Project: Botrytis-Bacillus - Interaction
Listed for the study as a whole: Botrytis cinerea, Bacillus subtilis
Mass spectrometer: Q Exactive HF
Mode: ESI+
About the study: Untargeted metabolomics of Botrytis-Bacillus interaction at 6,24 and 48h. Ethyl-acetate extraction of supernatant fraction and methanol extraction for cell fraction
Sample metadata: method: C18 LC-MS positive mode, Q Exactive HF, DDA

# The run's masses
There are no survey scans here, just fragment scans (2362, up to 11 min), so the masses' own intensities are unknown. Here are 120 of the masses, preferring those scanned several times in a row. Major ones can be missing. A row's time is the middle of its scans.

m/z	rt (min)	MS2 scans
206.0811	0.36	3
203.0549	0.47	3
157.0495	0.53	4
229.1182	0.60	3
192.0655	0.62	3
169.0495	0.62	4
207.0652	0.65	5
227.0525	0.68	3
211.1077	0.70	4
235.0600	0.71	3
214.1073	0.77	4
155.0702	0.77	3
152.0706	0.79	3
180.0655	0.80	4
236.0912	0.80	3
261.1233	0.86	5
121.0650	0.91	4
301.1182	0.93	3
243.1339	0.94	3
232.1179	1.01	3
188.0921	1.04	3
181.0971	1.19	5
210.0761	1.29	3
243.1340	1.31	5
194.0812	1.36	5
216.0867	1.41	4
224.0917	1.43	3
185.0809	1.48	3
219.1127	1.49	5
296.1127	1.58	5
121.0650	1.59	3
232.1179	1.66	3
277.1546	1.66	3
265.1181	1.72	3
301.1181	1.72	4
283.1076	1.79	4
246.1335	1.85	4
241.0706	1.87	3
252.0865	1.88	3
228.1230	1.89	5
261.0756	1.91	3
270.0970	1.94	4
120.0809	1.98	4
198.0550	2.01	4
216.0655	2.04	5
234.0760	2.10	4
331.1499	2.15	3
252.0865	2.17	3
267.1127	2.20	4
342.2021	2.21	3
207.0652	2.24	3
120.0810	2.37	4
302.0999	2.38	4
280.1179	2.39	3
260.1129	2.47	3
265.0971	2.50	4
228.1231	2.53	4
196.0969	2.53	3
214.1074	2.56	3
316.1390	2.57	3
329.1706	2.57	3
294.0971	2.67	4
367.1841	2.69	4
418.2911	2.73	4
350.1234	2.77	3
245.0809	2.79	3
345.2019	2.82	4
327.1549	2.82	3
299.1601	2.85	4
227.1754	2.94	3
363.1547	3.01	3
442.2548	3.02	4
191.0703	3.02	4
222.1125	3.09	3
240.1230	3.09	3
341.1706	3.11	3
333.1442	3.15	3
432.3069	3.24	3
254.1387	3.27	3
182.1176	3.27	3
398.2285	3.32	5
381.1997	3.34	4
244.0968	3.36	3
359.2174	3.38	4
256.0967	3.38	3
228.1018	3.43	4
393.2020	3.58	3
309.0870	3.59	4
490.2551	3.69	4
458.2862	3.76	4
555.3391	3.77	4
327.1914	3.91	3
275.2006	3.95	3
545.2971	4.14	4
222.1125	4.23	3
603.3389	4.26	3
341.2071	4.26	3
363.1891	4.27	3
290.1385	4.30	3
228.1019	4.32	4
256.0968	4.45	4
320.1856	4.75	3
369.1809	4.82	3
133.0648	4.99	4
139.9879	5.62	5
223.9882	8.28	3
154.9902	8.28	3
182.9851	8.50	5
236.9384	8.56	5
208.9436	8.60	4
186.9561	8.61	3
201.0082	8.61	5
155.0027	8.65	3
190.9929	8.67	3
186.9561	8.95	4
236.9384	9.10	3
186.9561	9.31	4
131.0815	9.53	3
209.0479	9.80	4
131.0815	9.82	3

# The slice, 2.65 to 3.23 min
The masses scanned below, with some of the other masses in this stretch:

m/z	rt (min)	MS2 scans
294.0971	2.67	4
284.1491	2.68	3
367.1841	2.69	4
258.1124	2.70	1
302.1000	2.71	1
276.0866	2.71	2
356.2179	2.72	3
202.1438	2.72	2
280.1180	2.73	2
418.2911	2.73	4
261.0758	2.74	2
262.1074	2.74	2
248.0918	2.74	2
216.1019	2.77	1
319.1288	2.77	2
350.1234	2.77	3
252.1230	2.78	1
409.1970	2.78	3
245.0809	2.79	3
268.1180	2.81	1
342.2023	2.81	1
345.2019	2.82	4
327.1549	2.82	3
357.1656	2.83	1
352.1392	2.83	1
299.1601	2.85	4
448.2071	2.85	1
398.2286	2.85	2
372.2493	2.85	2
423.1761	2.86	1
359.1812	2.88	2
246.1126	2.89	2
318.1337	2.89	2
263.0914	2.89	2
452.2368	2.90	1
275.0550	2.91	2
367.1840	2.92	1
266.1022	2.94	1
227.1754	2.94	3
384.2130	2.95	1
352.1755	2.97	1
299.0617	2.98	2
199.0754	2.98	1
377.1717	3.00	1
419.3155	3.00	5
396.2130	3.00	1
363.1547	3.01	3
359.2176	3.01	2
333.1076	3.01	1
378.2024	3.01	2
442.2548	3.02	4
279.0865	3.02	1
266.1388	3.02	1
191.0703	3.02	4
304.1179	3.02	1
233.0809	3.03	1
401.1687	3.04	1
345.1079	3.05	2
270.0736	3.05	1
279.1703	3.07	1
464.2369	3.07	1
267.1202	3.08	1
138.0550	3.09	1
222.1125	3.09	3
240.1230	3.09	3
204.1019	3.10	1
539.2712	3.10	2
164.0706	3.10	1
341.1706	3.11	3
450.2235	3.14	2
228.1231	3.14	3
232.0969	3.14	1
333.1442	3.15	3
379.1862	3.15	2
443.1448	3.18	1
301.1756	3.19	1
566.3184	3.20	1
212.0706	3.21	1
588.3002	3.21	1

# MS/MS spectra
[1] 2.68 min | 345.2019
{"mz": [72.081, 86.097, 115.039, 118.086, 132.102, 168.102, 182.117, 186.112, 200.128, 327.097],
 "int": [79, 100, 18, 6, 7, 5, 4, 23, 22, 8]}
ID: Likely formula C16H28N2O6 ([M+H]+, ion C16H29N2O6+). (p = 1.00). Likely class: Carboxylic acids and derivatives.
Peak assignments: 72.081 = C4H10N+; 86.097 = C5H12N+; 115.039 = C5H7O3+; 118.086 = C5H12NO2+; 132.102 = C6H14NO2+; 168.102 = C9H14NO2+; 182.117 = C10H16NO2+; 186.112 = C9H16NO3+; 200.128 = C10H18NO3+

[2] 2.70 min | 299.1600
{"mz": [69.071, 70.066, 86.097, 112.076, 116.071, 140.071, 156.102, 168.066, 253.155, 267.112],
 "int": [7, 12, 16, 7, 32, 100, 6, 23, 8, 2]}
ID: Likely formula C14H22N2O5 ([M+H]+, ion C14H23N2O5+). (p = 0.99). Likely class: Carboxylic acids and derivatives.
Ranked candidates for C14H22N2O5 [M+H]+: CCC(C)C(NC(=O)C1CO1)C(=O)N1CCCC1C(=O)O (0.12); CCC(C)C(NC(=O)C(C)=O)C(=O)N1CCCC1C(=O)O (in silico) (0.08); other (0.80)
Peak assignments: 69.071 = C5H9+; 70.066 = C4H8N+; 86.097 = C5H12N+; 112.076 = C6H10NO+; 116.071 = C5H10NO2+; 140.071 = C7H10NO2+; 156.102 = C8H14NO2+; 168.066 = C8H10NO3+; 253.155 = C13H21N2O3+

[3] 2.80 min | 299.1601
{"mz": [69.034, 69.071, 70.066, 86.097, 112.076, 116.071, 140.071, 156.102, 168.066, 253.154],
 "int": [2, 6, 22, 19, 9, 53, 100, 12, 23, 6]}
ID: Likely formula C14H22N2O5 ([M+H]+, ion C14H23N2O5+). (p = 0.99).
Ranked candidates for C14H22N2O5 [M+H]+: CCC(C)C(NC(=O)C1CO1)C(=O)N1CCCC1C(=O)O (0.12); CCC(C)C(NC(=O)C(C)=O)C(=O)N1CCCC1C(=O)O (in silico) (0.08); other (0.80)
Peak assignments: 69.071 = C5H9+; 70.066 = C4H8N+; 86.097 = C5H12N+; 112.076 = C6H10NO+; 116.071 = C5H10NO2+; 140.071 = C7H10NO2+; 156.102 = C8H14NO2+; 168.066 = C8H10NO3+

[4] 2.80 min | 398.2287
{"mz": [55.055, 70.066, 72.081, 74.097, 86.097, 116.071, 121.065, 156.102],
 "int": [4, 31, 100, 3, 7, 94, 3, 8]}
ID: Likely formula C19H31N3O6 ([M+H]+, ion C19H32N3O6+). (p = 0.99). Likely class: Carboxylic acids and derivatives.
Peak assignments: 70.066 = C4H8N+; 72.081 = C4H10N+; 86.097 = C5H12N+; 116.071 = C5H10NO2+; 156.102 = C8H14NO2+

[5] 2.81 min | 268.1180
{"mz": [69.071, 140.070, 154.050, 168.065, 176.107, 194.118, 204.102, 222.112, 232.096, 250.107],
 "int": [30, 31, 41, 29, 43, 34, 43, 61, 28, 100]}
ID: Composition C13H18NO5+; not identified further. Possibly formed in the source. (p = 1.00).
Peak assignments: 69.071 = C5H9+; 140.070 = C7H10NO2+; 154.050 = C7H8NO3+; 168.065 = C8H10NO3+; 176.107 = C11H14NO+; 194.118 = C11H16NO2+; 204.102 = C12H14NO2+; 222.112 = C12H16NO3+; 232.096 = C13H14NO3+; 250.107 = C13H16NO4+

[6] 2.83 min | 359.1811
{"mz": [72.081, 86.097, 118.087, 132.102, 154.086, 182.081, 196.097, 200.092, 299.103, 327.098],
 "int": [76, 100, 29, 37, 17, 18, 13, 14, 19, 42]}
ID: Likely formula C16H26N2O7 ([M+H]+, ion C16H27N2O7+). (p = 0.97). Likely class: Carboxylic acids and derivatives.
Peak assignments: 72.081 = C4H10N+; 86.097 = C5H12N+; 118.087 = C5H12NO2+; 132.102 = C6H14NO2+; 154.086 = C8H12NO2+; 182.081 = C9H12NO3+; 196.097 = C10H14NO3+; 200.092 = C9H14NO4+

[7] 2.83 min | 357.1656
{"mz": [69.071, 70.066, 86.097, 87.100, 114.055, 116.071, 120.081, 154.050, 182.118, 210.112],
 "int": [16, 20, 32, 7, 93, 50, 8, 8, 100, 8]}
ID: Likely formula C16H24N2O7 ([M+H]+, ion C16H25N2O7+). (p = 0.96). Likely class: Carboxylic acids and derivatives.
Peak assignments: 69.071 = C5H9+; 70.066 = C4H8N+; 86.097 = C5H12N+; 114.055 = C5H8NO2+; 116.071 = C5H10NO2+; 120.081 = C8H10N+; 154.050 = C7H8NO3+; 182.118 = C10H16NO2+; 210.112 = C11H16NO3+

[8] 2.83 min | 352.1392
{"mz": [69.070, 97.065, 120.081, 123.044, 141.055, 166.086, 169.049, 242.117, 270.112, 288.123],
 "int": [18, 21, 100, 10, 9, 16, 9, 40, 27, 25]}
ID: Likely formula C17H21NO7 ([M+H]+, ion C17H22NO7+). (p = 0.95). Likely class: Carboxylic acids and derivatives.
Peak assignments: 69.070 = C5H9+; 97.065 = C6H9O+; 120.081 = C8H10N+; 123.044 = C7H7O2+; 141.055 = C7H9O3+; 166.086 = C9H12NO2+; 288.123 = C16H18NO4+

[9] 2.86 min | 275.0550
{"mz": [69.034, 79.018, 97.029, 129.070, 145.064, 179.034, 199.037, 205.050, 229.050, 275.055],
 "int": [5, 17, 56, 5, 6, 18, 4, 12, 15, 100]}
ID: Composition C14H11O6+; not identified further. (p = 1.00).
Peak assignments: 69.034 = C4H5O+; 79.018 = C5H3O+; 97.029 = C5H5O2+; 129.070 = C10H9+; 145.064 = C10H9O+; 179.034 = C9H7O4+; 205.050 = C11H9O4+; 229.050 = C13H9O4+; 275.055 = precursor

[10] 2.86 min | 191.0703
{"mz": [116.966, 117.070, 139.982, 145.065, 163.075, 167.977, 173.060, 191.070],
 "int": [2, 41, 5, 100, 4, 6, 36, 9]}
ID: Composition C11H11O3+; not identified further. (p = 1.00).
Peak assignments: 117.070 = C9H9+; 145.065 = C10H9O+; 173.060 = C11H9O2+; 191.070 = precursor

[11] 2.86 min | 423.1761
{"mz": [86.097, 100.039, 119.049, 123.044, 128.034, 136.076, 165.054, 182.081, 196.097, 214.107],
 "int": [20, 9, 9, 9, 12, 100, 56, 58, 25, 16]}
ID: Likely formula C20H26N2O8 ([M+H]+, ion C20H27N2O8+). (p = 0.98). Likely class: Carboxylic acids and derivatives.
Peak assignments: 86.097 = C5H12N+; 100.039 = C4H6NO2+; 119.049 = C8H7O+; 123.044 = C7H7O2+; 128.034 = C5H6NO3+; 136.076 = C8H10NO+; 165.054 = C9H9O3+; 182.081 = C9H12NO3+; 196.097 = C10H14NO3+; 214.107 = C10H16NO4+

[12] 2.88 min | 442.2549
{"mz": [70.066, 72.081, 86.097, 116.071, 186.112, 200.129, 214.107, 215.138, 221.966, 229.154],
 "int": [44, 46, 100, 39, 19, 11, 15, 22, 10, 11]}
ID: Likely formula C21H35N3O7 ([M+H]+, ion C21H36N3O7+). (p = 0.97).
Peak assignments: 70.066 = C4H8N+; 72.081 = C4H10N+; 86.097 = C5H12N+; 116.071 = C5H10NO2+; 200.129 = C10H18NO3+; 214.107 = C10H16NO4+; 229.154 = C11H21N2O3+

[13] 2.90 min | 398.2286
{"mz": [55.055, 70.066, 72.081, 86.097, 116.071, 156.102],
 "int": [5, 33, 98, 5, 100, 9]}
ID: Likely formula C19H31N3O6 ([M+H]+, ion C19H32N3O6+). (p = 0.99). Likely class: Carboxylic acids and derivatives.
Peak assignments: 55.055 = C4H7+; 70.066 = C4H8N+; 72.081 = C4H10N+; 86.097 = C5H12N+; 116.071 = C5H10NO2+; 156.102 = C8H14NO2+

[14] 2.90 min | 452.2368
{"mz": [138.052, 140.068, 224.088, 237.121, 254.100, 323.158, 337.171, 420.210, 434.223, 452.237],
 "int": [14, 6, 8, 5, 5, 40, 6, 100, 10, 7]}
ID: Ranked ion formulas (unconfirmed): C20H35N3NaO7+, score 0.48.

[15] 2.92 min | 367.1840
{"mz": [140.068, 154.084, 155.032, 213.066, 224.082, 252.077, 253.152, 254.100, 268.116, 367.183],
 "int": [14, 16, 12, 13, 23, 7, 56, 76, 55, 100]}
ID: Likely formula C16H28N2O6 ([M+Na]+, ion C16H28N2NaO6+). (p = 0.96). Likely class: Carboxylic acids and derivatives.
Ranked candidates for C16H28N2O6 [M+Na]+: CC(C)CC(NC(=O)CCCC(=O)O)C(=O)NC(C(=O)O)C(C)C (in silico) (0.07); CC(C)CC(NC(=O)C(NC(=O)CCCC(=O)O)C(C)C)C(=O)O (in silico) (0.03); other (0.90)
Peak assignments: 140.068 = C5H11NNaO2+; 154.084 = C6H13NNaO2+; 155.032 = C5H8NaO4+; 253.152 = C11H22N2NaO3+; 254.100 = C10H17NNaO5+; 268.116 = C11H19NNaO5+; 367.183 = precursor

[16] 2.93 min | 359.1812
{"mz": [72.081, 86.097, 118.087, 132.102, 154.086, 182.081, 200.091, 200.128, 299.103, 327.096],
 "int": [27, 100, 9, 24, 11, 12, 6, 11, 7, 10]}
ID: Likely formula C16H26N2O7 ([M+H]+, ion C16H27N2O7+). (p = 0.99). Likely class: Carboxylic acids and derivatives.
Peak assignments: 72.081 = C4H10N+; 86.097 = C5H12N+; 118.087 = C5H12NO2+; 132.102 = C6H14NO2+; 154.086 = C8H12NO2+; 182.081 = C9H12NO3+; 200.128 = C10H18NO3+

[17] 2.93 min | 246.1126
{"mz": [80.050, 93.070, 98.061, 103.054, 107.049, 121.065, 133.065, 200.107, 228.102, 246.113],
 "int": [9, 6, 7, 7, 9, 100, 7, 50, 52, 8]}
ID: Composition C14H16NO3+; not identified further. (p = 1.00).
Peak assignments: 80.050 = C5H6N+; 93.070 = C7H9+; 98.061 = C5H8NO+; 103.054 = C8H7+; 107.049 = C7H7O+; 121.065 = C8H9O+; 133.065 = C9H9O+; 200.107 = C13H14NO+; 228.102 = C14H14NO2+; 246.113 = precursor

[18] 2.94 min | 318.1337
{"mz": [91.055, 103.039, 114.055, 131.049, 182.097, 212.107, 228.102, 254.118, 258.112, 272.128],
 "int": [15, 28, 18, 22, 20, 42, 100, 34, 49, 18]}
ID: Likely formula C17H19NO5 ([M+H]+, ion C17H20NO5+). (p = 0.93).
Peak assignments: 91.055 = C7H7+; 103.039 = C4H7O3+; 114.055 = C5H8NO2+; 131.049 = C9H7O+; 182.097 = C13H12N+; 212.107 = C14H14NO+; 228.102 = C14H14NO2+; 254.118 = C16H16NO2+; 272.128 = C16H18NO3+

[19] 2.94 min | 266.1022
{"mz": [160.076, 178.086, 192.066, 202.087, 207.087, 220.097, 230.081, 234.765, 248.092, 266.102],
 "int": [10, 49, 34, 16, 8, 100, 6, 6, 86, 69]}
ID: Likely formula C13H15NO5 ([M+H]+, ion C13H16NO5+). (p = 0.87).
Peak assignments: 160.076 = C10H10NO+; 178.086 = C10H12NO2+; 192.066 = C10H10NO3+; 202.087 = C12H12NO2+; 220.097 = C12H14NO3+; 230.081 = C13H12NO3+; 248.092 = C13H14NO4+; 266.102 = precursor

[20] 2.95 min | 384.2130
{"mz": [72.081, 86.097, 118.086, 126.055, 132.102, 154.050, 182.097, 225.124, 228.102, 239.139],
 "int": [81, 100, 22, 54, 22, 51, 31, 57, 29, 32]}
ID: Composition C18H30N3O6+; not identified further. (p = 0.94).
Peak assignments: 72.081 = C4H10N+; 86.097 = C5H12N+; 118.086 = C5H12NO2+; 126.055 = C6H8NO2+; 132.102 = C6H14NO2+; 154.050 = C7H8NO3+; 182.097 = C13H12N+; 225.124 = C11H17N2O3+

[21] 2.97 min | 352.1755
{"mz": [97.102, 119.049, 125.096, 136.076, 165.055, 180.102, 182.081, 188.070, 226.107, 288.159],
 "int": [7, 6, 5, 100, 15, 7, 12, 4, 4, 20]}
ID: Likely formula C18H25NO6 ([M+H]+, ion C18H26NO6+). (p = 0.99). Likely class: Carboxylic acids and derivatives.
Ranked candidates for C18H25NO6 [M+H]+: O=C(O)CCCCCCCC(=O)NC(Cc1ccc(O)cc1)C(=O)O (in silico) (0.22); other (0.78)
Peak assignments: 97.102 = C7H13+; 119.049 = C8H7O+; 125.096 = C8H13O+; 136.076 = C8H10NO+; 165.055 = C9H9O3+; 180.102 = C10H14NO2+; 182.081 = C9H12NO3+; 188.070 = C11H10NO2+

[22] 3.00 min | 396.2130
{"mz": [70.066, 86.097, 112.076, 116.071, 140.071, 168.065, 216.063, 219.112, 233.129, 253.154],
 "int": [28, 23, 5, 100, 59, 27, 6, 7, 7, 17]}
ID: Likely formula C19H29N3O6 ([M+H]+, ion C19H30N3O6+). (p = 0.92).
Peak assignments: 70.066 = C4H8N+; 86.097 = C5H12N+; 112.076 = C6H10NO+; 116.071 = C5H10NO2+; 140.071 = C7H10NO2+; 168.065 = C8H10NO3+; 219.112 = C12H15N2O2+; 233.129 = C13H17N2O2+

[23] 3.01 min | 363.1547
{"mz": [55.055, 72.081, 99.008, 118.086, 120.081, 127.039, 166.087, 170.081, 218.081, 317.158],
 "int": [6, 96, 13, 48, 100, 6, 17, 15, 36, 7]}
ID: Best ion formula, uncertain: C18H23N2O6+. This scan alone may not settle the call. (p = 0.78).
Peak assignments: 55.055 = C4H7+; 72.081 = C4H10N+; 99.008 = C4H3O3+; 118.086 = C5H12NO2+; 120.081 = C8H10N+; 127.039 = C6H7O3+; 166.087 = C9H12NO2+; 170.081 = C8H12NO3+; 218.081 = C12H12NO3+

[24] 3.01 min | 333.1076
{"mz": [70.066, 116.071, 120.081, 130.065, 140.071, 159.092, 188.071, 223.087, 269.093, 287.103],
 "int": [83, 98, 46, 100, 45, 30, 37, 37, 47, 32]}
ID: Likely formula C16H16N2O6 ([M+H]+, ion C16H17N2O6+). (p = 1.00). Likely class: Carboxylic acids and derivatives.
Ranked candidates for C16H16N2O6 [M+H]+: O=C(O)CCC(=O)C(=O)NC(Cc1c[nH]c2ccccc12)C(=O)O (in silico) (0.16); other (0.84)
Peak assignments: 70.066 = C4H8N+; 116.071 = C5H10NO2+; 120.081 = C8H10N+; 130.065 = C9H8N+; 140.071 = C7H10NO2+; 159.092 = C10H11N2+; 188.071 = C11H10NO2+; 223.087 = C14H11N2O+; 269.093 = C15H13N2O3+; 287.103 = C15H15N2O4+

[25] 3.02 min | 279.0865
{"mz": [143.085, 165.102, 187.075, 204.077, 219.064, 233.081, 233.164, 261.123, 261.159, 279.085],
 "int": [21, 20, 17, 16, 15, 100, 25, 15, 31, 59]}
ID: Neutral losses: CH2O2 to 233.081.

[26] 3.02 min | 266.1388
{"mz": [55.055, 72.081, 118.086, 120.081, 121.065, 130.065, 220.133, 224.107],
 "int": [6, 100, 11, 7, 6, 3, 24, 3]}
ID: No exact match. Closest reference: 3-hydroxypropionyl valine, CC(C)C(NC(=O)CCO)C(=O)O ([M+H]+ 190.1074), shifted by +76.0313 (+C6H4). That gives C14H19NO4 ([M+H]+). The link is tentative.
Peak assignments: 55.055 = C4H7+; 72.081 = C4H10N+; 118.086 = C5H12NO2+; 121.065 = C8H9O+; 220.133 = C13H18NO2+

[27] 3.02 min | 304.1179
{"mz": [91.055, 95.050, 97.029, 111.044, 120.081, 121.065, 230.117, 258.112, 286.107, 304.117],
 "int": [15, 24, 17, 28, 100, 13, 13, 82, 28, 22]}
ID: Composition C16H18NO5+; not identified further. (p = 0.98). Likely class: Carboxylic acids and derivatives.
Peak assignments: 91.055 = C7H7+; 95.050 = C6H7O+; 97.029 = C5H5O2+; 111.044 = C6H7O2+; 120.081 = C8H10N+; 121.065 = C8H9O+; 258.112 = C15H16NO3+; 304.117 = precursor

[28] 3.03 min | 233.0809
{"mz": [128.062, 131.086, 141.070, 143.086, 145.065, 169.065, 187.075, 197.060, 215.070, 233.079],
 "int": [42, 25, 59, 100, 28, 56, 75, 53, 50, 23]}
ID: Likely formula C13H12O4 ([M+H]+, ion C13H13O4+). (p = 0.90).
Ranked candidates for C13H12O4 [M+H]+: 2-[(E)-2-methyl-3-phenylprop-2-enylidene]propanedioic acid, CC(=Cc1ccccc1)C=C(C(=O)O)C(=O)O (0.07); 6-benzyl-3,3a,6,6a-tetrahydrofuro[3,2-b]furan-2,5-dione, O=C1CC2OC(=O)C(Cc3ccccc3)C2O1 (0.05); 2-[2-(4-methylphenyl)ethenyl]but-2-enedioic acid, Cc1ccc(C=CC(=CC(=O)O)C(=O)O)cc1 (0.05); CC12Cc3ccccc3C1C(C(=O)O)C(=O)O2 (0.04); 4-benzylidene-3-methylpent-2-enedioic acid, CC(=CC(=O)O)C(=Cc1ccccc1)C(=O)O (0.04); other (0.75)
Peak assignments: 128.062 = C10H8+•; 131.086 = C10H11+; 141.070 = C11H9+; 143.086 = C11H11+; 145.065 = C10H9O+; 169.065 = C12H9O+; 187.075 = C12H11O2+; 197.060 = C13H9O2+; 215.070 = C13H11O3+; 233.079 = precursor

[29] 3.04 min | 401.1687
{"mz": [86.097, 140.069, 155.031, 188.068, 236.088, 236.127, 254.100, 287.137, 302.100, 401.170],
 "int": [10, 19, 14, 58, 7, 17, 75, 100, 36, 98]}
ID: Composition C19H26N2NaO6+; not identified further. Another ion of the same compound would help confirm this. (p = 0.93).
Peak assignments: 86.097 = C5H12N+; 140.069 = C5H11NNaO2+; 155.031 = C2H7N2O6+; 188.068 = C9H11NNaO2+; 236.127 = C11H19NNaO3+; 254.100 = C10H17NNaO5+; 287.137 = C14H20N2NaO3+; 302.100 = C14H17NNaO5+; 401.170 = precursor

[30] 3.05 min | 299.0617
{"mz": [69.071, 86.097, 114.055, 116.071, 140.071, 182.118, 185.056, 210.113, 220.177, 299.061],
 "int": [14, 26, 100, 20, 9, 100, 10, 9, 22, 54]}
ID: Best ion formula, uncertain: C12H16N2O3PS+. This scan alone may not settle the call.

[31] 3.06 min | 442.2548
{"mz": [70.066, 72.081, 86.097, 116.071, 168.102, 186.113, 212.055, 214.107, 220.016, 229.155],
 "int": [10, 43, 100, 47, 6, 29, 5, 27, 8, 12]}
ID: Likely formula C21H35N3O7 ([M+H]+, ion C21H36N3O7+). (p = 0.98). Likely class: Carboxylic acids and derivatives.
Peak assignments: 70.066 = C4H8N+; 72.081 = C4H10N+; 86.097 = C5H12N+; 116.071 = C5H10NO2+; 168.102 = C9H14NO2+; 186.113 = C9H16NO3+; 212.055 = C9H10NO5+; 214.107 = C10H16NO4+; 229.155 = C11H21N2O3+

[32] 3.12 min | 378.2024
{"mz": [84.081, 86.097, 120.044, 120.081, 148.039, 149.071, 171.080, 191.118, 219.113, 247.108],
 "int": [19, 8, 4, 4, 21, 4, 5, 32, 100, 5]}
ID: Likely formula C19H27N3O5 ([M+H]+, ion C19H28N3O5+). (p = 0.83).
Peak assignments: 84.081 = C5H10N+; 86.097 = C5H12N+; 120.044 = C7H6NO+; 120.081 = C8H10N+; 148.039 = C8H6NO2+; 171.080 = C12H11O+; 191.118 = C11H15N2O+; 219.113 = C12H15N2O2+; 247.108 = C13H15N2O3+

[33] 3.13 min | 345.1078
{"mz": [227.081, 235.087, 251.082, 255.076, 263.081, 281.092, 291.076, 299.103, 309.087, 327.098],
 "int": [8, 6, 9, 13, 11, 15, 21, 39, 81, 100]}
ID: Likely formula C17H16N2O6 ([M+H]+, ion C17H17N2O6+). (p = 0.79).
Ranked candidates for C17H16N2O6 [M+H]+: O=C(O)c1cc2c([nH]c3ccccc32)c(C(=O)CC(O)C(O)CO)n1 (in silico) (0.11); O=Cc1cc2c([nH]c3ccccc32)c(C(=O)C(O)C(O)C(O)CO)n1 (in silico) (0.03); other (0.86)
Peak assignments: 227.081 = C13H11N2O2+; 235.087 = C15H11N2O+; 251.082 = C15H11N2O2+; 255.076 = C14H11N2O3+; 281.092 = C16H13N2O3+; 291.076 = C17H11N2O3+; 299.103 = C16H15N2O4+; 309.087 = C17H13N2O4+; 327.098 = C17H15N2O5+

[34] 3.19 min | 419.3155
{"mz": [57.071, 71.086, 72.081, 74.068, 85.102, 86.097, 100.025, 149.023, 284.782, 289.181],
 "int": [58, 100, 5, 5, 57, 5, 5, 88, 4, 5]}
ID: Likely formula C26H42O4 ([M+H]+, ion C26H43O4+). (p = 0.97). Likely class: Benzene and substituted derivatives.
Peak assignments: 57.071 = C4H9+; 71.086 = C5H11+; 85.102 = C6H13+; 149.023 = C8H5O3+; 289.181 = C18H25O3+

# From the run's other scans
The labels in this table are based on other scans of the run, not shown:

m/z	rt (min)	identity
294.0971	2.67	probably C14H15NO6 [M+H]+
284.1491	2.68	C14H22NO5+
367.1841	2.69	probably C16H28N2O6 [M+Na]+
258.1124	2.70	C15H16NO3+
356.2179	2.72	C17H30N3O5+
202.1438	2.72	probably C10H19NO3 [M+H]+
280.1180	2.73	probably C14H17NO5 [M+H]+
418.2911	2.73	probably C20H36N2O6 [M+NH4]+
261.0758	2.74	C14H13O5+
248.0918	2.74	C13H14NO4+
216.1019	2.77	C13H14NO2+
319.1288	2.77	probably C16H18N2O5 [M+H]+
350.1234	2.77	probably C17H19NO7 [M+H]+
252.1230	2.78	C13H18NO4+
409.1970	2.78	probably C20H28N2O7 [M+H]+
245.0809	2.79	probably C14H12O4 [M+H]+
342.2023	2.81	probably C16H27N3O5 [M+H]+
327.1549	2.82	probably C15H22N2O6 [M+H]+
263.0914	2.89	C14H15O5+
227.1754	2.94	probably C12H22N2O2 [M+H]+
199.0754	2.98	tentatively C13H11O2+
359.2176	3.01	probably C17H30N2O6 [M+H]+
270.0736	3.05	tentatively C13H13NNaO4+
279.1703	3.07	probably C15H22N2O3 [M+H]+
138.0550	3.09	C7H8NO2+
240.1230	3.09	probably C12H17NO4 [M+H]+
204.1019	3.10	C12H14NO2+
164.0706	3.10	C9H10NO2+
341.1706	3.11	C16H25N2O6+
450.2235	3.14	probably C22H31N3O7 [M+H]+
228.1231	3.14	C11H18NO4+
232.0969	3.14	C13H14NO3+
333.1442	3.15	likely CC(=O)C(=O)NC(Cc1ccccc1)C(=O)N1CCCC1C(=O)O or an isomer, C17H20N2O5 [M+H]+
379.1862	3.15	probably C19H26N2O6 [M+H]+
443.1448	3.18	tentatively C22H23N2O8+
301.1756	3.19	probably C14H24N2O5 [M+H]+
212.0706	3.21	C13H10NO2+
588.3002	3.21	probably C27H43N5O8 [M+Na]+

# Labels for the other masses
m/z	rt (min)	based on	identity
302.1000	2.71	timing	probably [M+Na]+ of the molecule that gives 280.1180 (C14H17NO5)
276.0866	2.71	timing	probably [M+H-H2O]+ of the molecule that gives 294.0971 (C14H15NO6)
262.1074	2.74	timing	probably [M+H-H2O]+ of the molecule that gives 280.1180 (C14H17NO5)
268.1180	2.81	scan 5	C13H18NO5+
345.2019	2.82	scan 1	probably C16H28N2O6 [M+H]+
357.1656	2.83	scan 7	probably C16H24N2O7 [M+H]+
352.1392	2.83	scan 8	probably C17H21NO7 [M+H]+
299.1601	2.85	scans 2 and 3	probably C14H22N2O5 [M+H]+
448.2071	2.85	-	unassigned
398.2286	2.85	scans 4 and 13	probably C19H31N3O6 [M+H]+
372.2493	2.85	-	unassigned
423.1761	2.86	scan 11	probably C20H26N2O8 [M+H]+
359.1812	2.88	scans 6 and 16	probably C16H26N2O7 [M+H]+
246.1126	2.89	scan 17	C14H16NO3+
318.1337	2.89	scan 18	probably C17H19NO5 [M+H]+
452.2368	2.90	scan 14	unassigned
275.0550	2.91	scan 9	C14H11O6+
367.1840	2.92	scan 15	probably C16H28N2O6 [M+Na]+
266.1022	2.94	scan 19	probably C13H15NO5 [M+H]+
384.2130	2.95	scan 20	C18H30N3O6+
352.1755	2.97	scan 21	probably C18H25NO6 [M+H]+
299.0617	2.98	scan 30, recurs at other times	tentatively C12H16N2O3PS+ (perhaps background, or a peak's tail)
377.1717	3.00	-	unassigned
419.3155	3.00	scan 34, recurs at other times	probably C26H42O4 [M+H]+ (perhaps background, or a peak's tail)
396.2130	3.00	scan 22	probably C19H29N3O6 [M+H]+
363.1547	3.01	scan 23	tentatively C18H23N2O6+
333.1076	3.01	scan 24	probably C16H16N2O6 [M+H]+
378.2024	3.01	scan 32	probably C19H27N3O5 [M+H]+
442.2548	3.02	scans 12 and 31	probably C21H35N3O7 [M+H]+
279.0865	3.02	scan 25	unassigned
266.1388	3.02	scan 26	probably C14H19NO4 [M+H]+
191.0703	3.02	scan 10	C11H11O3+
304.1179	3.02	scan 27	C16H18NO5+
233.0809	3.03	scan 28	probably C13H12O4 [M+H]+
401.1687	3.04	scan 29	probably C19H26N2NaO6+
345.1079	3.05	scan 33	probably C17H16N2O6 [M+H]+
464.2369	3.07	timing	probably [M+Na]+ of the molecule that gives 442.2548 (C21H35N3O7)
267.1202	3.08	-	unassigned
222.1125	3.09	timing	probably [M+H-H2O]+ of the molecule that gives 240.1230 (C12H17NO4)
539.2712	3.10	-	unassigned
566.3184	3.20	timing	probably [M+H]+ of the molecule that gives 588.3002 (C27H43N5O8)

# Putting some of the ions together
- At 2.67 min, 2 masses probably come from one molecule, C14H15NO6: 294.0971 [M+H]+ and 276.0866 [M+H-H2O]+.
- At 2.73 min, 3 masses probably come from one molecule, C14H17NO5: 280.1180 [M+H]+, 302.1000 [M+Na]+ and 262.1074 [M+H-H2O]+.
- At 3.02 min, 2 masses probably come from one molecule, C21H35N3O7: 442.2548 [M+H]+ and 464.2369 [M+Na]+.
- At 3.09 min, 2 masses probably come from one molecule, C12H17NO4: 240.1230 [M+H]+ and 222.1125 [M+H-H2O]+.
- At 3.21 min, 2 masses probably come from one molecule, C27H43N5O8: 588.3002 [M+Na]+ and 566.3184 [M+H]+.